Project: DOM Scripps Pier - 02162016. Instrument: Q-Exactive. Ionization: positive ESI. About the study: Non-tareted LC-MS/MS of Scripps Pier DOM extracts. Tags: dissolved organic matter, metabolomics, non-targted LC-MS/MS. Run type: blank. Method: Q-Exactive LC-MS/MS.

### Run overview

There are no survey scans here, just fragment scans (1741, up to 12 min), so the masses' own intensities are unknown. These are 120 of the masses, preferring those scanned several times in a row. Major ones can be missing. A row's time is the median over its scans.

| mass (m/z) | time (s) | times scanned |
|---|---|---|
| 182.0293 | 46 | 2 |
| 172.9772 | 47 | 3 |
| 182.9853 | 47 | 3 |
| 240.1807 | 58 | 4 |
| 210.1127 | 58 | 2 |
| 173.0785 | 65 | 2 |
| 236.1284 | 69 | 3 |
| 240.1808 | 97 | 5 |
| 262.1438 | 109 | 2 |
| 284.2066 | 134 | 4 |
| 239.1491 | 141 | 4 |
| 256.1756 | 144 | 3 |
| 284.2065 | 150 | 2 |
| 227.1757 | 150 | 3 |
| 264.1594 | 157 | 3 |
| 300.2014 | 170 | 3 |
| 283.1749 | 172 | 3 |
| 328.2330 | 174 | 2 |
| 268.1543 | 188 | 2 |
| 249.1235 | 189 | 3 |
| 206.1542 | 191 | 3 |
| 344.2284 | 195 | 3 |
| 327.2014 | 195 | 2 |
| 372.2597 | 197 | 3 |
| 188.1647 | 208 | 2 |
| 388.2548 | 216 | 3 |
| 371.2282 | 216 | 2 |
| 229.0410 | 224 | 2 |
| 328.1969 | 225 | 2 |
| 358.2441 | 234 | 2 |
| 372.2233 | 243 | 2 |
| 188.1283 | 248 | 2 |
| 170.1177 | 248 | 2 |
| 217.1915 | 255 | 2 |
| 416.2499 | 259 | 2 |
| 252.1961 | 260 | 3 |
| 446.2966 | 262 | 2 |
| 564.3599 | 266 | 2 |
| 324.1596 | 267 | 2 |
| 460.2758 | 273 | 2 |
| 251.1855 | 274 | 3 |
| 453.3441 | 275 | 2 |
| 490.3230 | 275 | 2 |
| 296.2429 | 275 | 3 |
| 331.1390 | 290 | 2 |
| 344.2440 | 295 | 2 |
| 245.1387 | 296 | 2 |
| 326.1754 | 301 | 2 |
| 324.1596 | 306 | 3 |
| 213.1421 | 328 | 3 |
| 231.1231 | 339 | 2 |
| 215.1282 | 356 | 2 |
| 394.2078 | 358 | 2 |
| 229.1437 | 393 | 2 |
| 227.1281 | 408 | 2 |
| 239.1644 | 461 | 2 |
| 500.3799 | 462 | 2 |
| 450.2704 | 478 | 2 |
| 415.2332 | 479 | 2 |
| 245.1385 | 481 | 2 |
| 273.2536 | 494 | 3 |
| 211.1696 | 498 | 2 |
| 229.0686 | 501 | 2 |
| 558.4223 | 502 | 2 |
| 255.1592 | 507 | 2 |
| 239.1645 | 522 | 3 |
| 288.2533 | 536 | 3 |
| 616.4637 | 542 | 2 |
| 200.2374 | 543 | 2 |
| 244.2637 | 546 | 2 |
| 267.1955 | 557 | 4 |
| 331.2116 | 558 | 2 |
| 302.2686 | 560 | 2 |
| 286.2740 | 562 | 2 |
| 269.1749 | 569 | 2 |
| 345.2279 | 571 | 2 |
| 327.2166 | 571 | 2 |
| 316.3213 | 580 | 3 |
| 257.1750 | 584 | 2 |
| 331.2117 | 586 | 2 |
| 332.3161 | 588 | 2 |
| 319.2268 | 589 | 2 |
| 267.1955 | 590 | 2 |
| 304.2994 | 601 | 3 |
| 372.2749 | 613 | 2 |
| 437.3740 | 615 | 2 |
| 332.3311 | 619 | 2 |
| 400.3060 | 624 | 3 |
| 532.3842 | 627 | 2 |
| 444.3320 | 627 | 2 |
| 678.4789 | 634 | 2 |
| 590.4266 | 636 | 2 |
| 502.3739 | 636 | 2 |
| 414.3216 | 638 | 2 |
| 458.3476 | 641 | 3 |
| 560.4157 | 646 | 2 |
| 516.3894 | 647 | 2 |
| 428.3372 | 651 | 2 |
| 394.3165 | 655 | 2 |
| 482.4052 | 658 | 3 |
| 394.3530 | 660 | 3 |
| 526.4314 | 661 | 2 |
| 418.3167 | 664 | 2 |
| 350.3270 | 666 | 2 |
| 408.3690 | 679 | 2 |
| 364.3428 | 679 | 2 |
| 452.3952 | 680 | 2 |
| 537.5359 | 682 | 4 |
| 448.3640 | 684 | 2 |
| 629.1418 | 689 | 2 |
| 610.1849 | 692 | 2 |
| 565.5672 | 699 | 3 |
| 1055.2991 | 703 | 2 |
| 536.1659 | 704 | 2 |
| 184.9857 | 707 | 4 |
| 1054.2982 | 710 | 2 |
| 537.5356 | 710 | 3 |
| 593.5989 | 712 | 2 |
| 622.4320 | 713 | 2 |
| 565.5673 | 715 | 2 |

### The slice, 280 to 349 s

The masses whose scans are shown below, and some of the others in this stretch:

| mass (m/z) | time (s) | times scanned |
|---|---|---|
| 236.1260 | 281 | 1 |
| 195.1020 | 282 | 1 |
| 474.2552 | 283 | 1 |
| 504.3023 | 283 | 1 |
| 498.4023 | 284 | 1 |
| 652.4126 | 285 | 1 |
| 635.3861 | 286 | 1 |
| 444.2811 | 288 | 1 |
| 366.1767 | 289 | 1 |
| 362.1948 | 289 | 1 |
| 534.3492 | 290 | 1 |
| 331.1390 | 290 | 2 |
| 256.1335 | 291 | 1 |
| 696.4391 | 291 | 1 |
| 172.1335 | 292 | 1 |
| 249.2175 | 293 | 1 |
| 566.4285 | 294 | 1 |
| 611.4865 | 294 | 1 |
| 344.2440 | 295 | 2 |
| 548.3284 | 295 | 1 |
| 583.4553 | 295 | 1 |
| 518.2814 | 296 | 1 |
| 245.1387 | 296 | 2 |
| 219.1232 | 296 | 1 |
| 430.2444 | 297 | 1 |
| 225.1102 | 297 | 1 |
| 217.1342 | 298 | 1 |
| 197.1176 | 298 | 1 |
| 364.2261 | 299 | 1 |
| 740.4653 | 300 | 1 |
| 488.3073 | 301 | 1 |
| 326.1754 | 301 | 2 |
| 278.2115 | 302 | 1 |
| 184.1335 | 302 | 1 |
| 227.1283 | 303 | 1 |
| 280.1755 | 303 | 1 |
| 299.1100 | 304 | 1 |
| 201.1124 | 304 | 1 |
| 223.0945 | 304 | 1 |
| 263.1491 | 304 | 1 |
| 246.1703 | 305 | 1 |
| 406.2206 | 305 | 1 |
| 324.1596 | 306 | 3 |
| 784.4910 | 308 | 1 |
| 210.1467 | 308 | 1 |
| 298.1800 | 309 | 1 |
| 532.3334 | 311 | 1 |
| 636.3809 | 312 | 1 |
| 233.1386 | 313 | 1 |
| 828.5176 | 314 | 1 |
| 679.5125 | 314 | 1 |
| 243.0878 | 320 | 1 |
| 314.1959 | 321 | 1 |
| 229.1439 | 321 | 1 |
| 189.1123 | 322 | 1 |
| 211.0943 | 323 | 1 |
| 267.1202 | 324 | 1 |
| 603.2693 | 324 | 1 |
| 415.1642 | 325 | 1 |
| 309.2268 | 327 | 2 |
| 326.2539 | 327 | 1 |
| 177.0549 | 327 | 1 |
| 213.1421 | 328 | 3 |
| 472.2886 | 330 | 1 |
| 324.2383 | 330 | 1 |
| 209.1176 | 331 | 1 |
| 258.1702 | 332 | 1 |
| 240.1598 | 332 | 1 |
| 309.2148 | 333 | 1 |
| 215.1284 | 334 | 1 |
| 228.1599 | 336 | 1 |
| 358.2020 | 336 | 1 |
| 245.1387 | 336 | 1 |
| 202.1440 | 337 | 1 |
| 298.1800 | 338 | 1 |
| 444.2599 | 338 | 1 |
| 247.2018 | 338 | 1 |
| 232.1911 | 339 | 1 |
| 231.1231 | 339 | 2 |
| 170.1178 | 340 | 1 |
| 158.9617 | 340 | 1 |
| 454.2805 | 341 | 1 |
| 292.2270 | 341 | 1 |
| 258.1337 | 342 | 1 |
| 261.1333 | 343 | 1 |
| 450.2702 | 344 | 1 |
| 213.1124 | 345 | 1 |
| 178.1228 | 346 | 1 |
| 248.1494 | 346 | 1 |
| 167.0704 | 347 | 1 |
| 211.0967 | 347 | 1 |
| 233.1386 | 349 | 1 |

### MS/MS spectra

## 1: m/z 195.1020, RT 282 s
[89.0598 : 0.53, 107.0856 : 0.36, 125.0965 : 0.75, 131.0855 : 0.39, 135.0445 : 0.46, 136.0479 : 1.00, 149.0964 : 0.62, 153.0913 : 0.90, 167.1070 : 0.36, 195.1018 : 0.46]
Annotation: Likely formula C11H14O3 ([M+H]+, ion C11H15O3+). Estimated probability 0.92.
Peaks: 107.0856 C8H11+ (C3H4O3 lost); 125.0965 C8H13O+ (C3H2O2 lost); 131.0855 C10H11+ (CH2O2 + H2O lost); 135.0445 C8H7O2+ (C3H8O lost); 149.0964 C10H13O+ (CH2O2 lost); 153.0913 C9H13O2+ (C2H2O lost); 167.1070 C10H15O2+ (CO lost); 195.1018 precursor

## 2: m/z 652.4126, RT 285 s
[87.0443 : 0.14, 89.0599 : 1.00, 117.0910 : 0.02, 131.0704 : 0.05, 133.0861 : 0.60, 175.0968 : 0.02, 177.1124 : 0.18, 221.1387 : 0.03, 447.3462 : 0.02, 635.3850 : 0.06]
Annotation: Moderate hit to HO-PEG14-OH, OCCOCCOCCOCCOCCOCCOCCOCCOCCOCCOCCOCCOCCOCCO; C28H58O15 as [M+NH4]+. The formula is firmer than the structure.
Peaks: 87.0443 C4H7O2+; 89.0599 C4H9O2+; 117.0910 C6H13O2+; 131.0704 C6H11O3+; 133.0861 C6H13O3+; 175.0968 C8H15O4+; 177.1124 C8H17O4+; 221.1387 C10H21O5+; 635.3850 C28H59O15+ (NH3 lost)

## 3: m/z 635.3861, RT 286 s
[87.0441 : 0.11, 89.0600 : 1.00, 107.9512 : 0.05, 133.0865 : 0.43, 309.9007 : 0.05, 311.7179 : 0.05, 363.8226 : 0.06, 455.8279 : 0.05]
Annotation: Elutes with scan 2, and the two masses fit one molecule, C28H58O15, as [M+NH4]+ there and [M+H]+ here. Likely HO-PEG14-OH, OCCOCCOCCOCCOCCOCCOCCOCCOCCOCCOCCOCCOCCOCCO (C28H58O15, [M+H]+). Estimated probability 0.81. Likely class: Organooxygen compounds.
Peaks: 87.0441 C4H7O2+; 89.0600 C4H9O2+ (*CCOCCO); 133.0865 C6H13O3+ (*CCOCCOCCO)
Structure candidates for C28H58O15 [M+H]+, most likely first: HO-PEG14-OH, OCCOCCOCCOCCOCCOCCOCCOCCOCCOCCOCCOCCOCCOCCO, p=0.81; none of these, p=0.19

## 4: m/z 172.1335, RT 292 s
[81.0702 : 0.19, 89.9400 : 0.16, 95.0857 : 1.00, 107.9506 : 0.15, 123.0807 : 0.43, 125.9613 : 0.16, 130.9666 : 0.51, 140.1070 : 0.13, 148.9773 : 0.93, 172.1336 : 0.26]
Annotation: Tentative composition C9H18NO2+. Possibly formed in the source.

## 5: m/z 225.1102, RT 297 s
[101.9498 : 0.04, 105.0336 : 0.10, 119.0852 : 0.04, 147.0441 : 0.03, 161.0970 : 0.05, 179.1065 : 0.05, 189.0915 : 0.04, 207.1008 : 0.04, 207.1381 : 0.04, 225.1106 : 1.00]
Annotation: Mass differences fit H2O to 207.1008. By mass alone: 119.0852 C9H11+.

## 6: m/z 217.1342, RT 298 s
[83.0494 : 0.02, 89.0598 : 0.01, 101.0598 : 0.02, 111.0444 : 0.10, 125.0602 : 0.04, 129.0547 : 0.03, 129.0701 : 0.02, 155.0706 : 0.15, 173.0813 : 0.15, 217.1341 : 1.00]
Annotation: By mass alone: 129.0701 C10H9+, 83.0494 C5H7O+.

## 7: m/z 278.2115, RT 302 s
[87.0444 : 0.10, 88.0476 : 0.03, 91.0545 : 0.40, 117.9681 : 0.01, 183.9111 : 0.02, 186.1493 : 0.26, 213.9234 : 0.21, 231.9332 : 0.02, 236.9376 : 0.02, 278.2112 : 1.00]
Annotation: Likely formula C17H27NO2 ([M+H]+, ion C17H28NO2+). Estimated probability 0.81.
Peaks: 87.0444 C4H7O2+; 91.0545 C7H7+; 186.1493 C10H20NO2+ (C7H8 lost); 278.2112 precursor
Structure candidates for C17H27NO2 [M+H]+, most likely first: 1-(3,5-dimethylpiperidin-1-yl)-3-phenylmethoxypropan-2-ol, CC1CC(C)CN(CC(O)COCc2ccccc2)C1, p=0.06; 1-(2,6-dimethylpiperidin-1-yl)-3-phenylmethoxypropan-2-ol, CC1CCCC(C)N1CC(O)COCc1ccccc1, p=0.04; none of these, p=0.90

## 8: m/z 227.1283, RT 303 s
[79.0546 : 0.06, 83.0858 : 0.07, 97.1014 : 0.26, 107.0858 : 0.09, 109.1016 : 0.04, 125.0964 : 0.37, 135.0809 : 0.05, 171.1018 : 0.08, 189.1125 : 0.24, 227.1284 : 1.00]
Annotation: Ion formula C12H19O4+; adduct and structure open. Estimated probability 1.00.
Peaks: 79.0546 C6H7+; 83.0858 C6H11+; 97.1014 C7H13+; 107.0858 C8H11+; 109.1016 C8H13+; 125.0964 C8H13O+; 135.0809 C9H11O+ (C3H8O3 lost); 171.1018 C9H15O3+ (C3H4O lost); 189.1125 C9H17O4+ (C3H2 lost); 227.1284 precursor

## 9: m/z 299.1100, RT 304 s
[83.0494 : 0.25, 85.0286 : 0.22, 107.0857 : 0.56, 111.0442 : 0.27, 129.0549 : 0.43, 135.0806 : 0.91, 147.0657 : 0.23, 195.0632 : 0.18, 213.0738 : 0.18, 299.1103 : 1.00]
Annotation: Likely formula C12H20O7 ([M+Na]+, ion C12H20NaO7+). Estimated probability 0.80.
Peaks: 83.0494 C5H7O+; 85.0286 C4H5O2+; 107.0857 C8H11+; 111.0442 C6H7O2+; 129.0549 C6H9O3+; 135.0806 C9H11O+; 147.0657 C6H11O4+; 195.0632 C8H12NaO4+; 213.0738 C8H14NaO5+ (C4H6O2 lost); 299.1103 precursor
Structure candidates for C12H20O7 [M+Na]+, most likely first: 3R-[3R-(3R-Hydroxybutyryloxy)-butyryloxy)buteric acid, CC(O)CC(=O)OC(C)CC(=O)OC(C)CC(=O)O, p=0.49; none of these, p=0.51

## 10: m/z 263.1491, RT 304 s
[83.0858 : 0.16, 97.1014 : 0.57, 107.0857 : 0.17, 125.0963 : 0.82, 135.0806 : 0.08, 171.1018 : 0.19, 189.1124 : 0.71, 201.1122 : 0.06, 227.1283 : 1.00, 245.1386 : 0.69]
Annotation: C12H22O6, [M+H]+: MG 9:1;O2 or an isomer (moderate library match). The places of the oxygens and of any double bond are not determined. Compound class: monoacylglycerol.
Peaks: 83.0858 C6H11+; 97.1014 C7H13+; 107.0857 C8H11+; 125.0963 C8H13O+; 135.0806 C9H11O+; 171.1018 C9H15O3+ (C3H8O3 lost); 189.1124 C9H17O4+ (C3H6O2 lost); 227.1283 C12H19O4+ (2 H2O lost); 245.1386 C12H21O5+ (H2O lost)

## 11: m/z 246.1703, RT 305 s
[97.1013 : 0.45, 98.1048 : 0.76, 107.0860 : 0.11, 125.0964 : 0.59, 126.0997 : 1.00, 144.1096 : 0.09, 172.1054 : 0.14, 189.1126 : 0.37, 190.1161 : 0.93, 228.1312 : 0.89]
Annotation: Tentative composition C12H24NO4+. This spectrum alone may not be enough to confirm it. Much of the strong signal is not assigned to this ion.

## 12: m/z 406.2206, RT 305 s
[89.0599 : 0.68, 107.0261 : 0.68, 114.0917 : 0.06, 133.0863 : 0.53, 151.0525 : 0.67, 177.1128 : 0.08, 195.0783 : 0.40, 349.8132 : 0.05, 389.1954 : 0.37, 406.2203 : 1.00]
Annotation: [M+NH4]+ of C16H33ClO8; best candidate, uncertain: OCCOCCOCCOCCOCCOCCOCCOCCCl. Estimated probability 0.68. Likely class: Organooxygen compounds.
Peaks: 89.0599 C4H9O2+; 107.0261 C4H8ClO+; 133.0863 C6H13O3+; 151.0525 C6H12ClO2+; 177.1128 C8H17O4+; 195.0783 C8H16ClO3+; 389.1954 C16H34ClO8+ (NH3 lost); 406.2203 precursor
Structure candidates for C16H33ClO8 [M+NH4]+, most likely first: OCCOCCOCCOCCOCCOCCOCCOCCCl, p=0.68; none of these, p=0.32

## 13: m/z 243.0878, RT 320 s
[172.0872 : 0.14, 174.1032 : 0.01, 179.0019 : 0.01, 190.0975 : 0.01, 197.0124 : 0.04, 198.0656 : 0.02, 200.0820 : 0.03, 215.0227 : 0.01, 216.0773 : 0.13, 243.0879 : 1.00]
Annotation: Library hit: lumichrome; C12H10N4O2; [M+H]+; Cc1cc2nc3nc(O)nc(O)c3nc2cc1C. (Organoheterocyclic compounds / Pteridines and derivatives).
Peaks: 172.0872 C10H10N3+ (C2HNO2 lost); 198.0656 C11H8N3O+ (CH3NO lost); 200.0820 C11H10N3O+ (HNCO lost); 216.0773 C11H10N3O2+ (HCN lost); 243.0879 precursor

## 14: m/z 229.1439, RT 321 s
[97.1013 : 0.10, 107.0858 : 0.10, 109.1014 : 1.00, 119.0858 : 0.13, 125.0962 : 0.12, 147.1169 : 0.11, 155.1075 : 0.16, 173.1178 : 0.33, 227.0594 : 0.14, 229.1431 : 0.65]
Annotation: Likely formula C12H20O4 ([M+H]+, ion C12H21O4+). Estimated probability 0.90.
Peaks: 97.1013 C7H13+; 107.0858 C8H11+; 109.1014 C8H13+; 119.0858 C9H11+; 125.0962 C8H13O+; 147.1169 C11H15+; 155.1075 C9H15O2+ (C3H6O2 lost); 173.1178 C9H17O3+ (C3H4O lost); 229.1431 precursor

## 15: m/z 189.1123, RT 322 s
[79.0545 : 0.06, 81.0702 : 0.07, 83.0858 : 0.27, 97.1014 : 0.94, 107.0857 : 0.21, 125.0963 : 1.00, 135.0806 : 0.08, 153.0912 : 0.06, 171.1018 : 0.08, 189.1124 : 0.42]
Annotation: C9H16O4, seen as [M+H]+. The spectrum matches Azelaic acid, O=C(O)CCCCCCCC(=O)O (MSI level 2). Belongs to Fatty Acyls.
Peaks: 79.0545 C6H7+; 81.0702 C6H9+; 83.0858 C6H11+; 97.1014 C7H13+ (C2H4O4 lost); 107.0857 C8H11+; 125.0963 C8H13O+ (CH2O2 + H2O lost); 135.0806 C9H11O+ (3 H2O lost); 153.0912 C9H13O2+ (2 H2O lost); 171.1018 C9H15O3+ (H2O lost); 189.1124 precursor

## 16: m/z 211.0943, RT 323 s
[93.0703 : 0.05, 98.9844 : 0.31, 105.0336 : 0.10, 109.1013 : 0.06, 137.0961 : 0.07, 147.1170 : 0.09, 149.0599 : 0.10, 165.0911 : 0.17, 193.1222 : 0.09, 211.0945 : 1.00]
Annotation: Elutes with scan 15, and the two masses fit one molecule, C9H16O4, as [M+H]+ there and [M+Na]+ here. [M+Na]+ of C9H16O4; best candidate, uncertain: Azelaic acid, O=C(O)CCCCCCCC(=O)O. Estimated probability 0.66. Likely class: Fatty Acyls. This ion alone may not settle the call.
Peaks: 93.0703 C7H9+; 105.0336 C7H5O+; 109.1013 C8H13+; 137.0961 C9H13O+; 211.0945 precursor

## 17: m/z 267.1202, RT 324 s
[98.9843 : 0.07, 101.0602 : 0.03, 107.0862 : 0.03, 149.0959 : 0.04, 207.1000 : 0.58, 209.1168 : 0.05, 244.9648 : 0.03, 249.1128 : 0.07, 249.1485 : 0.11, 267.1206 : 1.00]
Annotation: Tentative composition C12H20NaO5+. Estimated probability 0.85.
Peaks: 101.0602 C5H9O2+; 107.0862 C8H11+; 149.0959 C10H13O+; 207.1000 C10H16NaO3+ (C2H4O2 lost); 209.1168 C12H17O3+; 267.1206 precursor

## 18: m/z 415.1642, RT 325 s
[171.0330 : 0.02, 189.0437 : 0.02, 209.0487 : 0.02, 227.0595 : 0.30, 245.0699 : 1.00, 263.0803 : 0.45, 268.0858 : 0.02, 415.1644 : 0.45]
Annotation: Formula candidates: C17H27N4O6S+ 0.08.

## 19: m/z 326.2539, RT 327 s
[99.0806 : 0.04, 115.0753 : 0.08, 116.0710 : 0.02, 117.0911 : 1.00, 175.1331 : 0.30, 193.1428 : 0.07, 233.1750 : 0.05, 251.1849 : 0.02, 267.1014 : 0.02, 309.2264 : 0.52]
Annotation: Tentatively PPG (5), CC(O)COC(C)COC(C)COC(C)COC(C)CO or a related isomer (C15H32O6, [M+NH4]+). Estimated probability 0.57. Likely class: Organooxygen compounds.
Peaks: 99.0806 C6H11O+; 115.0753 C6H11O2+; 117.0911 C6H13O2+; 175.1331 C9H19O3+; 193.1428 C9H21O4+; 233.1750 C12H25O4+; 309.2264 C15H33O6+ (NH3 lost)
Structure candidates for C15H32O6 [M+NH4]+, most likely first: PPG (5), CC(O)COC(C)COC(C)COC(C)COC(C)CO, p=0.33; OCCCOCCCOCCCOCCCOCCCO, p=0.22; CC(O)COCC(C)OCC(C)OCC(C)OCC(C)O (in silico), p=0.06; CC(O)COC(C)COCC(C)OCC(C)OCC(C)O, p=0.04; CC(O)COCC(C)OC(C)COCC(C)OC(C)CO, p=0.03; none of these, p=0.32

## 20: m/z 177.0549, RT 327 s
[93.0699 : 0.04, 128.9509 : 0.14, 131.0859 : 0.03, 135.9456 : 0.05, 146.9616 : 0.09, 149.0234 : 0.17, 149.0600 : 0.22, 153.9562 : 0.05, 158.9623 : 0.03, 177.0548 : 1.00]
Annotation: [M+H-H2O]+ of C10H10O4; best candidate, uncertain: Monoethyl phthalate, CCOC(=O)c1ccccc1C(=O)O. Estimated probability 0.53.
Peaks: 93.0699 C7H9+ (C3O3 lost); 149.0234 C8H5O3+ (C2H4 lost); 149.0600 C9H9O2+ (CO lost); 177.0548 precursor
Structure candidates for C10H10O4 [M+H-H2O]+, most likely first: Monoethyl phthalate, CCOC(=O)c1ccccc1C(=O)O, p=0.53; none of these, p=0.47

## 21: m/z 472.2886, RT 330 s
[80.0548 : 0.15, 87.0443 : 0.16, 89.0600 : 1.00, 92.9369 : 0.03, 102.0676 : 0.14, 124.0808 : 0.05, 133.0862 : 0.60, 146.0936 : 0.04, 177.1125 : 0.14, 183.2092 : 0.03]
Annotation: Formula candidates: C22H43NNaO8+ 0.35. By mass alone: 133.0862 C6H13O3+, 89.0600 C4H9O2+, 87.0443 C4H7O2+. Commonly read as 133.0862 (polyethylene glycol unit), 89.0600 (polyethylene glycol unit), though other structures fit.

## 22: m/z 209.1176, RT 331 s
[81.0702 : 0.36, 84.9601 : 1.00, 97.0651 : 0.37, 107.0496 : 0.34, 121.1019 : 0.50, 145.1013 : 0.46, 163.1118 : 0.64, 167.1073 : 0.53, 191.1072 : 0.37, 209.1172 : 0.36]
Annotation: Ion formula C12H17O3+; adduct and structure open. Estimated probability 1.00.
Peaks: 81.0702 C6H9+; 97.0651 C6H9O+; 107.0496 C7H7O+; 121.1019 C9H13+ (C3H4O3 lost); 145.1013 C11H13+ (CH2O2 + H2O lost); 163.1118 C11H15O+ (CH2O2 lost); 167.1073 C10H15O2+ (C2H2O lost); 191.1072 C12H15O2+ (H2O lost); 209.1172 precursor

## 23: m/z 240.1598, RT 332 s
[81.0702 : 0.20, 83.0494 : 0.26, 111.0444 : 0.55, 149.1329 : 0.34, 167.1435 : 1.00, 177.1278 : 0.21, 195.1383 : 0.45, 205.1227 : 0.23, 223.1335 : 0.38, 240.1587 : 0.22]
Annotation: Ion formula C13H22NO3+; adduct and structure open. Estimated probability 0.92.
Peaks: 81.0702 C6H9+; 83.0494 C5H7O+; 111.0444 C6H7O2+; 149.1329 C11H17+ (C2H5NO3 lost); 167.1435 C11H19O+ (C2H3NO2 lost); 177.1278 C12H17O+ (CH5NO2 lost); 195.1383 C12H19O2+ (CH3NO lost); 205.1227 C13H17O2+ (H2O + NH3 lost); 223.1335 C13H19O3+ (NH3 lost); 240.1587 precursor

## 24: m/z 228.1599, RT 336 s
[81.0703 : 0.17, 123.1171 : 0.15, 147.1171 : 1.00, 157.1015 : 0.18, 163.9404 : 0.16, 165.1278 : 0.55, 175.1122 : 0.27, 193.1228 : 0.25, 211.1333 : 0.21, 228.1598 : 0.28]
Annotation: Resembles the [M+H]+ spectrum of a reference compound (NC(CCCCCC(=O)O)CCCCC(=O)O, m/z 246.1700); the precursor differs by -H2O. That gives C12H22NO3+. Treat the relationship as a lead only.
Peaks: 81.0703 C6H9+; 123.1171 C9H15+; 147.1171 C11H15+; 157.1015 C12H13+; 165.1278 C11H17O+ (CH5NO2 lost); 175.1122 C12H15O+ (2 H2O + NH3 lost); 193.1228 C12H17O2+ (H2O + NH3 lost); 211.1333 C12H19O3+ (NH3 lost); 228.1598 precursor

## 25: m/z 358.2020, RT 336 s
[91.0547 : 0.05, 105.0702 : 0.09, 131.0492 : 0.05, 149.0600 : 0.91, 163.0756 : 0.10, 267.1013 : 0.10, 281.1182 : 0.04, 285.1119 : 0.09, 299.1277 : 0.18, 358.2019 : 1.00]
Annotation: Ion formula C21H28NO4+; adduct and structure open. Estimated probability 0.91.
Peaks: 91.0547 C7H7+; 105.0702 C8H9+; 131.0492 C9H7O+; 149.0600 C9H9O2+; 163.0756 C10H11O2+; 281.1182 C18H17O3+; 285.1119 C17H17O4+ (C4H11N lost); 299.1277 C18H19O4+ (C3H9N lost); 358.2019 precursor

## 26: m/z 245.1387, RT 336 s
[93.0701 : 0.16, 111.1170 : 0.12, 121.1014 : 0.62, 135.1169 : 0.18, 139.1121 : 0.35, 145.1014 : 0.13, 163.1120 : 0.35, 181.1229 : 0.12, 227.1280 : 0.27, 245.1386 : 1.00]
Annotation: Likely formula C12H20O5 ([M+H]+, ion C12H21O5+). Estimated probability 0.93.
Peaks: 93.0701 C7H9+; 111.1170 C8H15+; 121.1014 C9H13+; 135.1169 C10H15+; 139.1121 C9H15O+; 145.1014 C11H13+; 163.1120 C11H15O+; 181.1229 C11H17O2+ (CH2O2 + H2O lost); 227.1280 C12H19O4+ (H2O lost); 245.1386 precursor
Structure candidates for C12H20O5 [M+H]+, most likely first: Pandangolide 1a, CC1CCCCCC(O)C(=O)C(O)CC(=O)O1, p=0.05; 6-[5-(carboxymethyl)oxolan-2-yl]hexanoic acid, O=C(O)CCCCCC1CCC(CC(=O)O)O1, p=0.05; O=C(O)CCCCCCCC1OC(=O)CC1O, p=0.03; none of these, p=0.87

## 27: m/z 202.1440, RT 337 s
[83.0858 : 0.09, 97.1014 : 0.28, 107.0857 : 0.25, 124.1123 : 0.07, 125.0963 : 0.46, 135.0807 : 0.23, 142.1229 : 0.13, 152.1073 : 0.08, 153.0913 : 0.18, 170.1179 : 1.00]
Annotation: Ion formula C10H20NO3+; adduct and structure open. Estimated probability 1.00. Likely class: Fatty Acyls.
Peaks: 83.0858 C6H11+; 97.1014 C7H13+; 107.0857 C8H11+; 124.1123 C8H14N+ (C2H6O3 lost); 125.0963 C8H13O+ (C2H7NO2 lost); 135.0807 C9H11O+; 142.1229 C8H16NO+ (C2H4O2 lost); 152.1073 C9H14NO+; 153.0913 C9H13O2+; 170.1179 C9H16NO2+ (CH4O lost)

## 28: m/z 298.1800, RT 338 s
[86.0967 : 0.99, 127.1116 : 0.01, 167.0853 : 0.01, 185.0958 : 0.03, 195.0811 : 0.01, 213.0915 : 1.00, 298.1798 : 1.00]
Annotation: Likely formula C19H23NO2 ([M+H]+, ion C19H24NO2+). Estimated probability 0.72.
Peaks: 86.0967 C5H12N+; 213.0915 C14H13O2+ (C5H11N lost); 298.1798 precursor

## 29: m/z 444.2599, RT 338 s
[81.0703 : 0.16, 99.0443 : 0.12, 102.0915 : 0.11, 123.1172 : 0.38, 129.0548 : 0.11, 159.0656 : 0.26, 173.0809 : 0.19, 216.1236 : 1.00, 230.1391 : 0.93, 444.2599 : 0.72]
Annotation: Tentative composition C22H38NO8+. Estimated probability 0.69.
Peaks: 81.0703 C6H9+; 99.0443 C5H7O2+; 102.0915 C5H12NO+; 123.1172 C9H15+; 129.0548 C6H9O3+; 159.0656 C7H11O4+; 173.0809 C8H13O4+; 216.1236 C10H18NO4+; 230.1391 C11H20NO4+; 444.2599 precursor
Structure candidates for C22H37NO8 [M+H]+, most likely first: CCOC(=O)CCC(=O)OCCN1C(C)(C)CC(OC(=O)CCC(=O)OC)CC1(C)C (in silico), p=0.12; none of these, p=0.88

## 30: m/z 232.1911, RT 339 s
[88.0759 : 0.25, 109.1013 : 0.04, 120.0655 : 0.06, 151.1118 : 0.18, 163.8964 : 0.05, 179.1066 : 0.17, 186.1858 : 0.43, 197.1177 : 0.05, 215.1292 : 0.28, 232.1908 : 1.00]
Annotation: Likely formula C12H25NO3 ([M+H]+, ion C12H26NO3+). Estimated probability 0.81.
Peaks: 88.0759 C4H10NO+; 109.1013 C8H13+; 120.0655 C4H10NO3+; 151.1118 C10H15O+; 186.1858 C11H24NO+ (CH2O2 lost); 232.1908 precursor
Structure candidates for C12H25NO3 [M+H]+, most likely first: CCCCCCCCN(CCO)CC(=O)O (in silico), p=0.13; none of these, p=0.87

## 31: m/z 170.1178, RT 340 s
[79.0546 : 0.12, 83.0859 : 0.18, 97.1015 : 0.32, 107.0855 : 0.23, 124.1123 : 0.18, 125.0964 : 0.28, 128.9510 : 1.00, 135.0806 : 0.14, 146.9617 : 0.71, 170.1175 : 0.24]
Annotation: Ion formula C9H16NO2+; adduct and structure open. Possibly formed in the source. Much of the strong signal is not assigned to this ion.

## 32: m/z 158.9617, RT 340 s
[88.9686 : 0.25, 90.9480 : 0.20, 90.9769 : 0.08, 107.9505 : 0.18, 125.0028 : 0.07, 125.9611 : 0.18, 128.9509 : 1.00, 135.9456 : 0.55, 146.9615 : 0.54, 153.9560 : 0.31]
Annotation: Likely salt cluster ion. Estimated probability 0.80.

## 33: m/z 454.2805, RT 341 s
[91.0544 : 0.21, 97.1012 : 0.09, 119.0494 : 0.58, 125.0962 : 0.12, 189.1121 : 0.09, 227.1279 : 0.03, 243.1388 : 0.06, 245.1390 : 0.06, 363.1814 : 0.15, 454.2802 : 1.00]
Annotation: Formula candidates: C24H40NO7+ 0.83. Assuming C24H40NO7+: fragments: 245.1390 C12H21O5+, 243.1388 C16H19O2+, 227.1279 C12H19O4+, 189.1121 C9H17O4+, 125.0962 C8H13O+, 119.0494 C8H7O+, 97.1012 C7H13+, 91.0544 C7H7+.

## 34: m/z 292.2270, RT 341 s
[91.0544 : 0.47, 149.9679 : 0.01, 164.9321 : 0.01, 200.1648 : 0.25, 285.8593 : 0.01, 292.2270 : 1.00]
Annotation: Likely formula C18H29NO2 ([M+H]+, ion C18H30NO2+). Estimated probability 0.89.
Peaks: 91.0544 C7H7+; 200.1648 C11H22NO2+ (C7H8 lost); 292.2270 precursor

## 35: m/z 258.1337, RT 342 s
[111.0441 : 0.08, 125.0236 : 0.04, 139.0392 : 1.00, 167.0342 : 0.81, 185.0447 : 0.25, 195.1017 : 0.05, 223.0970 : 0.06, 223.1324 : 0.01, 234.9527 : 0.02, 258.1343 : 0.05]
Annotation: Likely formula C12H16O5 ([M+NH4]+, ion C12H20NO5+). Estimated probability 0.97.
Peaks: 111.0441 C6H7O2+; 125.0236 C6H5O3+; 139.0392 C7H7O3+; 185.0447 C8H9O5+ (C4H11N lost); 195.1017 C11H15O3+ (CH5NO2 lost); 223.0970 C12H15O4+ (H2O + NH3 lost); 258.1343 precursor

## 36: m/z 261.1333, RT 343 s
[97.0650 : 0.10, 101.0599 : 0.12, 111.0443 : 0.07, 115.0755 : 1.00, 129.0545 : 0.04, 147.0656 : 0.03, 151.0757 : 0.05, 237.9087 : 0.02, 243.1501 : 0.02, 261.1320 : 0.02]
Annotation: Likely formula C12H20O6 ([M+H]+, ion C12H21O6+). Estimated probability 0.93.
Peaks: 97.0650 C6H9O+; 101.0599 C5H9O2+; 111.0443 C6H7O2+; 115.0755 C6H11O2+; 129.0545 C6H9O3+; 151.0757 C9H11O2+; 261.1320 precursor
Structure candidates for C12H20O6 [M+H]+, most likely first: 6-(5-carboxypentoxy)-6-oxohexanoic acid, O=C(O)CCCCCOC(=O)CCCCC(=O)O, p=0.16; none of these, p=0.84

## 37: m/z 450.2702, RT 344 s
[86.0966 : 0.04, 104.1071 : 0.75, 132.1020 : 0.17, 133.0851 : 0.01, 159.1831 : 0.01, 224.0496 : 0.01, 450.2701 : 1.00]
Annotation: Formula candidates: C21H40NO9+ 0.87. By mass alone: 132.1020 C6H14NO2+, 104.1071 C5H14NO+, 86.0966 C5H12N+. Commonly read as 104.1071 (choline), though other structures fit.

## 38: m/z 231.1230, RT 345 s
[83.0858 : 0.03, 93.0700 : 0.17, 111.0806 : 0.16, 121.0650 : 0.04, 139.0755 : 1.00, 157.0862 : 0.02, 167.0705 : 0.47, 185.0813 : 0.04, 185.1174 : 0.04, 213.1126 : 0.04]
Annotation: Likely formula C11H18O5 ([M+H]+, ion C11H19O5+). Estimated probability 0.98.
Peaks: 93.0700 C7H9+; 111.0806 C7H11O+; 139.0755 C8H11O2+ (C3H8O3 lost); 167.0705 C9H11O3+; 185.0813 C9H13O4+ (C2H6O lost); 213.1126 C11H17O4+ (H2O lost)
Structure candidates for C11H18O5 [M+H]+, most likely first: dimethyl 4-oxononanedioate, COC(=O)CCCCC(=O)CCC(=O)OC, p=0.18; none of these, p=0.82

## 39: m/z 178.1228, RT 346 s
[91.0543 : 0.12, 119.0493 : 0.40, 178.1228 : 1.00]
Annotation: Ion formula C11H16NO+; adduct and structure open. Estimated probability 1.00.
Peaks: 91.0543 C7H7+ (C4H9NO lost); 119.0493 C8H7O+ (C3H9N lost); 178.1228 precursor

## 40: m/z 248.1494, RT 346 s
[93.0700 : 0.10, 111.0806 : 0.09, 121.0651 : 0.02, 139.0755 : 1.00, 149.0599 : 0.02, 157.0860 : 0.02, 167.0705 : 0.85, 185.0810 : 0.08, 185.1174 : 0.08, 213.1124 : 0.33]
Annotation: Likely formula C11H18O5 ([M+NH4]+, ion C11H22NO5+). Estimated probability 0.95.
Peaks: 93.0700 C7H9+; 111.0806 C7H11O+; 139.0755 C8H11O2+; 167.0705 C9H11O3+; 185.0810 C9H13O4+; 185.1174 C10H17O3+ (CH5NO2 lost); 213.1124 C11H17O4+ (H2O + NH3 lost)

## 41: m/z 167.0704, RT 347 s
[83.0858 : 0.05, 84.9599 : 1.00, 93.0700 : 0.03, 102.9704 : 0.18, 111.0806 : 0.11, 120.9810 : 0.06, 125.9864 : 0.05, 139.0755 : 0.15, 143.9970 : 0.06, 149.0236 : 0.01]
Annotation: Ion formula C9H11O3+; adduct and structure open. Much of the strong signal is not assigned to this ion.

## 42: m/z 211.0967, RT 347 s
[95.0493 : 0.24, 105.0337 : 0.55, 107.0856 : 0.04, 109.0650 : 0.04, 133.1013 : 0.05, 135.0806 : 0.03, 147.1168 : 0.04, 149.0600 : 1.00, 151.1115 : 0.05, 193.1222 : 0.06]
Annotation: Ion formula C11H15O4+; adduct and structure open. Estimated probability 1.00. Likely class: Benzene and substituted derivatives.
Peaks: 95.0493 C6H7O+; 105.0337 C7H5O+; 107.0856 C8H11+; 133.1013 C10H13+ (CH2O4 lost); 149.0600 C9H9O2+ (C2H6O2 lost)

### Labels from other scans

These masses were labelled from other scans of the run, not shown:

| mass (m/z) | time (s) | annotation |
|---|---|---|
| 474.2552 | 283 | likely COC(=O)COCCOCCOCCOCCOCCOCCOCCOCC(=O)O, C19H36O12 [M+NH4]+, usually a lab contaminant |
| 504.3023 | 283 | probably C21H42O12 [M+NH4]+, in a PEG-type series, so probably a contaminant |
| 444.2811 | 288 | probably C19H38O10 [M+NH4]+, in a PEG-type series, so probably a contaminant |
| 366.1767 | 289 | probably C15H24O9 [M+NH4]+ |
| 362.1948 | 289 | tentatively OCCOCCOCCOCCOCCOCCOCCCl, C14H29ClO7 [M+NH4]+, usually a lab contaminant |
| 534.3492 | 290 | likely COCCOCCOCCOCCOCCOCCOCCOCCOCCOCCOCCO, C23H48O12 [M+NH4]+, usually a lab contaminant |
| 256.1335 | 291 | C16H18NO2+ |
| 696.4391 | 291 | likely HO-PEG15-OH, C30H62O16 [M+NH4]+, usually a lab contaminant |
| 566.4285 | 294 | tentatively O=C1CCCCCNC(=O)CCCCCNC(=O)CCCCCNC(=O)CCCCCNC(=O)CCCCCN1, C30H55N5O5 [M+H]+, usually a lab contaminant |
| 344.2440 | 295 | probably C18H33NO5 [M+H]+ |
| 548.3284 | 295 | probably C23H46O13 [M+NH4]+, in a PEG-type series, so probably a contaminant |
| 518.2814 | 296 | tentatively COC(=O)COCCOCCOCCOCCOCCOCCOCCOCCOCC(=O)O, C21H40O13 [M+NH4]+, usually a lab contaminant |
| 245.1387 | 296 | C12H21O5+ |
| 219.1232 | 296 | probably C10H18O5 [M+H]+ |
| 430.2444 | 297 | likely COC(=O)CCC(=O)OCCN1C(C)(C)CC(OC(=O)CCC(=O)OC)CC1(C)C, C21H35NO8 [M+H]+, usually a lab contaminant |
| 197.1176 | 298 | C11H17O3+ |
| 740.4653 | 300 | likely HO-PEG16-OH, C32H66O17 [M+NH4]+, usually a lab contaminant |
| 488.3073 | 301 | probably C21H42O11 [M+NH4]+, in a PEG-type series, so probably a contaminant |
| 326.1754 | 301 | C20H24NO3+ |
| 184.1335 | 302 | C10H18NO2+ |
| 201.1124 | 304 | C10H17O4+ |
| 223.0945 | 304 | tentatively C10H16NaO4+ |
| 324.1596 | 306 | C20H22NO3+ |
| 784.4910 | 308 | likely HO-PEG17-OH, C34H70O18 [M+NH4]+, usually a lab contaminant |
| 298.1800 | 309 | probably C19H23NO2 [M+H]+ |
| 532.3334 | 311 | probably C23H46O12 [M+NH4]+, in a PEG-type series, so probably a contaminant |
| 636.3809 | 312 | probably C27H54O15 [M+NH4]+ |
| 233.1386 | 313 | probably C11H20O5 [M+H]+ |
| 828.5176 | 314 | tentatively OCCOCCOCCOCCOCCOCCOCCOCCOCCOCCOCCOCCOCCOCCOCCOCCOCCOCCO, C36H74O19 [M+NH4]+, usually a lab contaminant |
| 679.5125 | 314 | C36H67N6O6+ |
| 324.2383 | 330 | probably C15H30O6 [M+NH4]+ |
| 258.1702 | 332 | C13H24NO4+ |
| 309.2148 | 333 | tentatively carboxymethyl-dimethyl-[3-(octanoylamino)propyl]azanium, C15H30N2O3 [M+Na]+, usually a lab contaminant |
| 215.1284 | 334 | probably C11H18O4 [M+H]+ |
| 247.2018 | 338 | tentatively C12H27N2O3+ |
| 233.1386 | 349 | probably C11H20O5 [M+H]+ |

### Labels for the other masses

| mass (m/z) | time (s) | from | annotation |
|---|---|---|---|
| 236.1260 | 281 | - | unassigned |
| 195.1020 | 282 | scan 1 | probably C11H14O3 [M+H]+ |
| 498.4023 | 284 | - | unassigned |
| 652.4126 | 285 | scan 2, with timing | probably [M+NH4]+ of the molecule that gives 635.3861 (likely HO-PEG14-OH), usually a lab contaminant |
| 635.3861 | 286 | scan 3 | likely HO-PEG14-OH, C28H58O15 [M+H]+, usually a lab contaminant |
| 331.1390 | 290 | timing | probably [M+H-H2O]+ of the molecule that gives 366.1767 (C15H24O9) |
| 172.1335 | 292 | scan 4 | tentatively C9H18NO2+ |
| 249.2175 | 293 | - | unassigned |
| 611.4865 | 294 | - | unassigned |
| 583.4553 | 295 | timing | probably [M+NH4]+ of the molecule that gives 566.4285 (C30H55N5O5), usually a lab contaminant |
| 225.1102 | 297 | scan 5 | unassigned |
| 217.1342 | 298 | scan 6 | unassigned |
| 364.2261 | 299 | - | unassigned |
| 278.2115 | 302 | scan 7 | probably C17H27NO2 [M+H]+ |
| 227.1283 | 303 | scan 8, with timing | probably [M+H-2H2O]+ of the molecule that gives 263.1491 (tentatively MG 9:1;O2 or an isomer) |
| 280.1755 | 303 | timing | probably [M+NH4]+ of the molecule that gives 263.1491 (tentatively MG 9:1;O2 or an isomer) |
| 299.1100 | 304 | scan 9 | probably C12H20O7 [M+Na]+ |
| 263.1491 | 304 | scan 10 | tentatively MG 9:1;O2 or an isomer, C12H22O6 [M+H]+ |
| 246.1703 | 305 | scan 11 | tentatively C12H24NO4+ (the spectrum may be mixed) |
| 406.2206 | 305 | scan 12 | tentatively OCCOCCOCCOCCOCCOCCOCCOCCCl, C16H33ClO8 [M+NH4]+, usually a lab contaminant |
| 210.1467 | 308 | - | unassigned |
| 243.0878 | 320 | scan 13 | putatively lumichrome, C12H10N4O2 [M+H]+ |
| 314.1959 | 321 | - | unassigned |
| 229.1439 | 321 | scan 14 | probably C12H20O4 [M+H]+ |
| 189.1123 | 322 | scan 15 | putatively Azelaic acid, C9H16O4 [M+H]+ |
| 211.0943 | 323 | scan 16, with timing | probably [M+Na]+ of the molecule that gives 189.1123 (putatively Azelaic acid) |
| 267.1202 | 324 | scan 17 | tentatively C12H20NaO5+ |
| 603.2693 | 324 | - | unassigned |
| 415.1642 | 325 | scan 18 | unassigned |
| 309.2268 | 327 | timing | probably [M+H]+ of the molecule that gives 326.2539 (tentatively PPG (5) or an isomer), usually a lab contaminant |
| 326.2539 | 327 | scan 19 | tentatively PPG (5) or an isomer, C15H32O6 [M+NH4]+, usually a lab contaminant |
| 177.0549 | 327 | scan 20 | tentatively Monoethyl phthalate, C10H10O4 [M+H-H2O]+, usually a lab contaminant |
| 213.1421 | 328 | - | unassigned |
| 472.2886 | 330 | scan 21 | unassigned |
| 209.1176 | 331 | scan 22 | C12H17O3+ |
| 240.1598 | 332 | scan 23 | C13H22NO3+ |
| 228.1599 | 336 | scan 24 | C12H22NO3+ |
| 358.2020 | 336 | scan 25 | C21H28NO4+ |
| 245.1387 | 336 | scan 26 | probably C12H20O5 [M+H]+ |
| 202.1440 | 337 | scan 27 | C10H20NO3+ |
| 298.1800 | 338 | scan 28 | probably C19H23NO2 [M+H]+ |
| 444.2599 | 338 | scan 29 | tentatively C22H38NO8+ |
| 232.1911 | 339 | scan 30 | probably C12H25NO3 [M+H]+ |
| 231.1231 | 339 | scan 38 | probably C11H18O5 [M+H]+ |
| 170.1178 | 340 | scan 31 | probably C9H16NO2+ (the spectrum may be mixed) |
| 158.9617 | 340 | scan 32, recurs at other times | probably a salt cluster ion (perhaps background, or a peak's tail) |
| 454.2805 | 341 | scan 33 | unassigned |
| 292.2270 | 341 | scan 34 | probably C18H29NO2 [M+H]+ |
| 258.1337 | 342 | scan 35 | probably C12H16O5 [M+NH4]+ |
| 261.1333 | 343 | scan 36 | probably C12H20O6 [M+H]+ |
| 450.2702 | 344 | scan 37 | unassigned |
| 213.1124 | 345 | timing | probably [M+H-H2O]+ of the molecule that gives 248.1494 (C11H18O5) |
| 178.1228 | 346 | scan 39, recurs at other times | C11H16NO+ (perhaps background, or a peak's tail) |
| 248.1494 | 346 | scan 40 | probably C11H18O5 [M+NH4]+ |
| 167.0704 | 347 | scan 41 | probably C9H11O3+ (the spectrum may be mixed) |
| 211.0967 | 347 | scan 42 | C11H15O4+ |

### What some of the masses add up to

- At 286 s, 2 masses probably come from one molecule, likely HO-PEG14-OH (C28H58O15), usually a lab contaminant: 635.3861 [M+H]+ and 652.4126 [M+NH4]+.
- At 289 s, 2 masses probably come from one molecule, C15H24O9: 366.1767 [M+NH4]+ and 331.1390 [M+H-H2O]+.
- At 294 s, 2 masses probably come from one molecule, tentatively O=C1CCCCCNC(=O)CCCCCNC(=O)CCCCCNC(=O)CCCCCNC(=O)CCCCCN1 (C30H55N5O5), usually a lab contaminant: 566.4285 [M+H]+ and 583.4553 [M+NH4]+.
- At 304 s, 3 masses probably come from one molecule, tentatively MG 9:1;O2 or an isomer (C12H22O6): 263.1491 [M+H]+, 280.1755 [M+NH4]+ and 227.1283 [M+H-2H2O]+.
- At 322 s, 2 masses probably come from one molecule, putatively Azelaic acid (C9H16O4): 189.1123 [M+H]+ and 211.0943 [M+Na]+.
- At 327 s, 2 masses probably come from one molecule, tentatively PPG (5) or an isomer (C15H32O6), usually a lab contaminant: 326.2539 [M+NH4]+ and 309.2268 [M+H]+.
- At 346 s, 2 masses probably come from one molecule, C11H18O5: 248.1494 [M+NH4]+ and 213.1124 [M+H-H2O]+.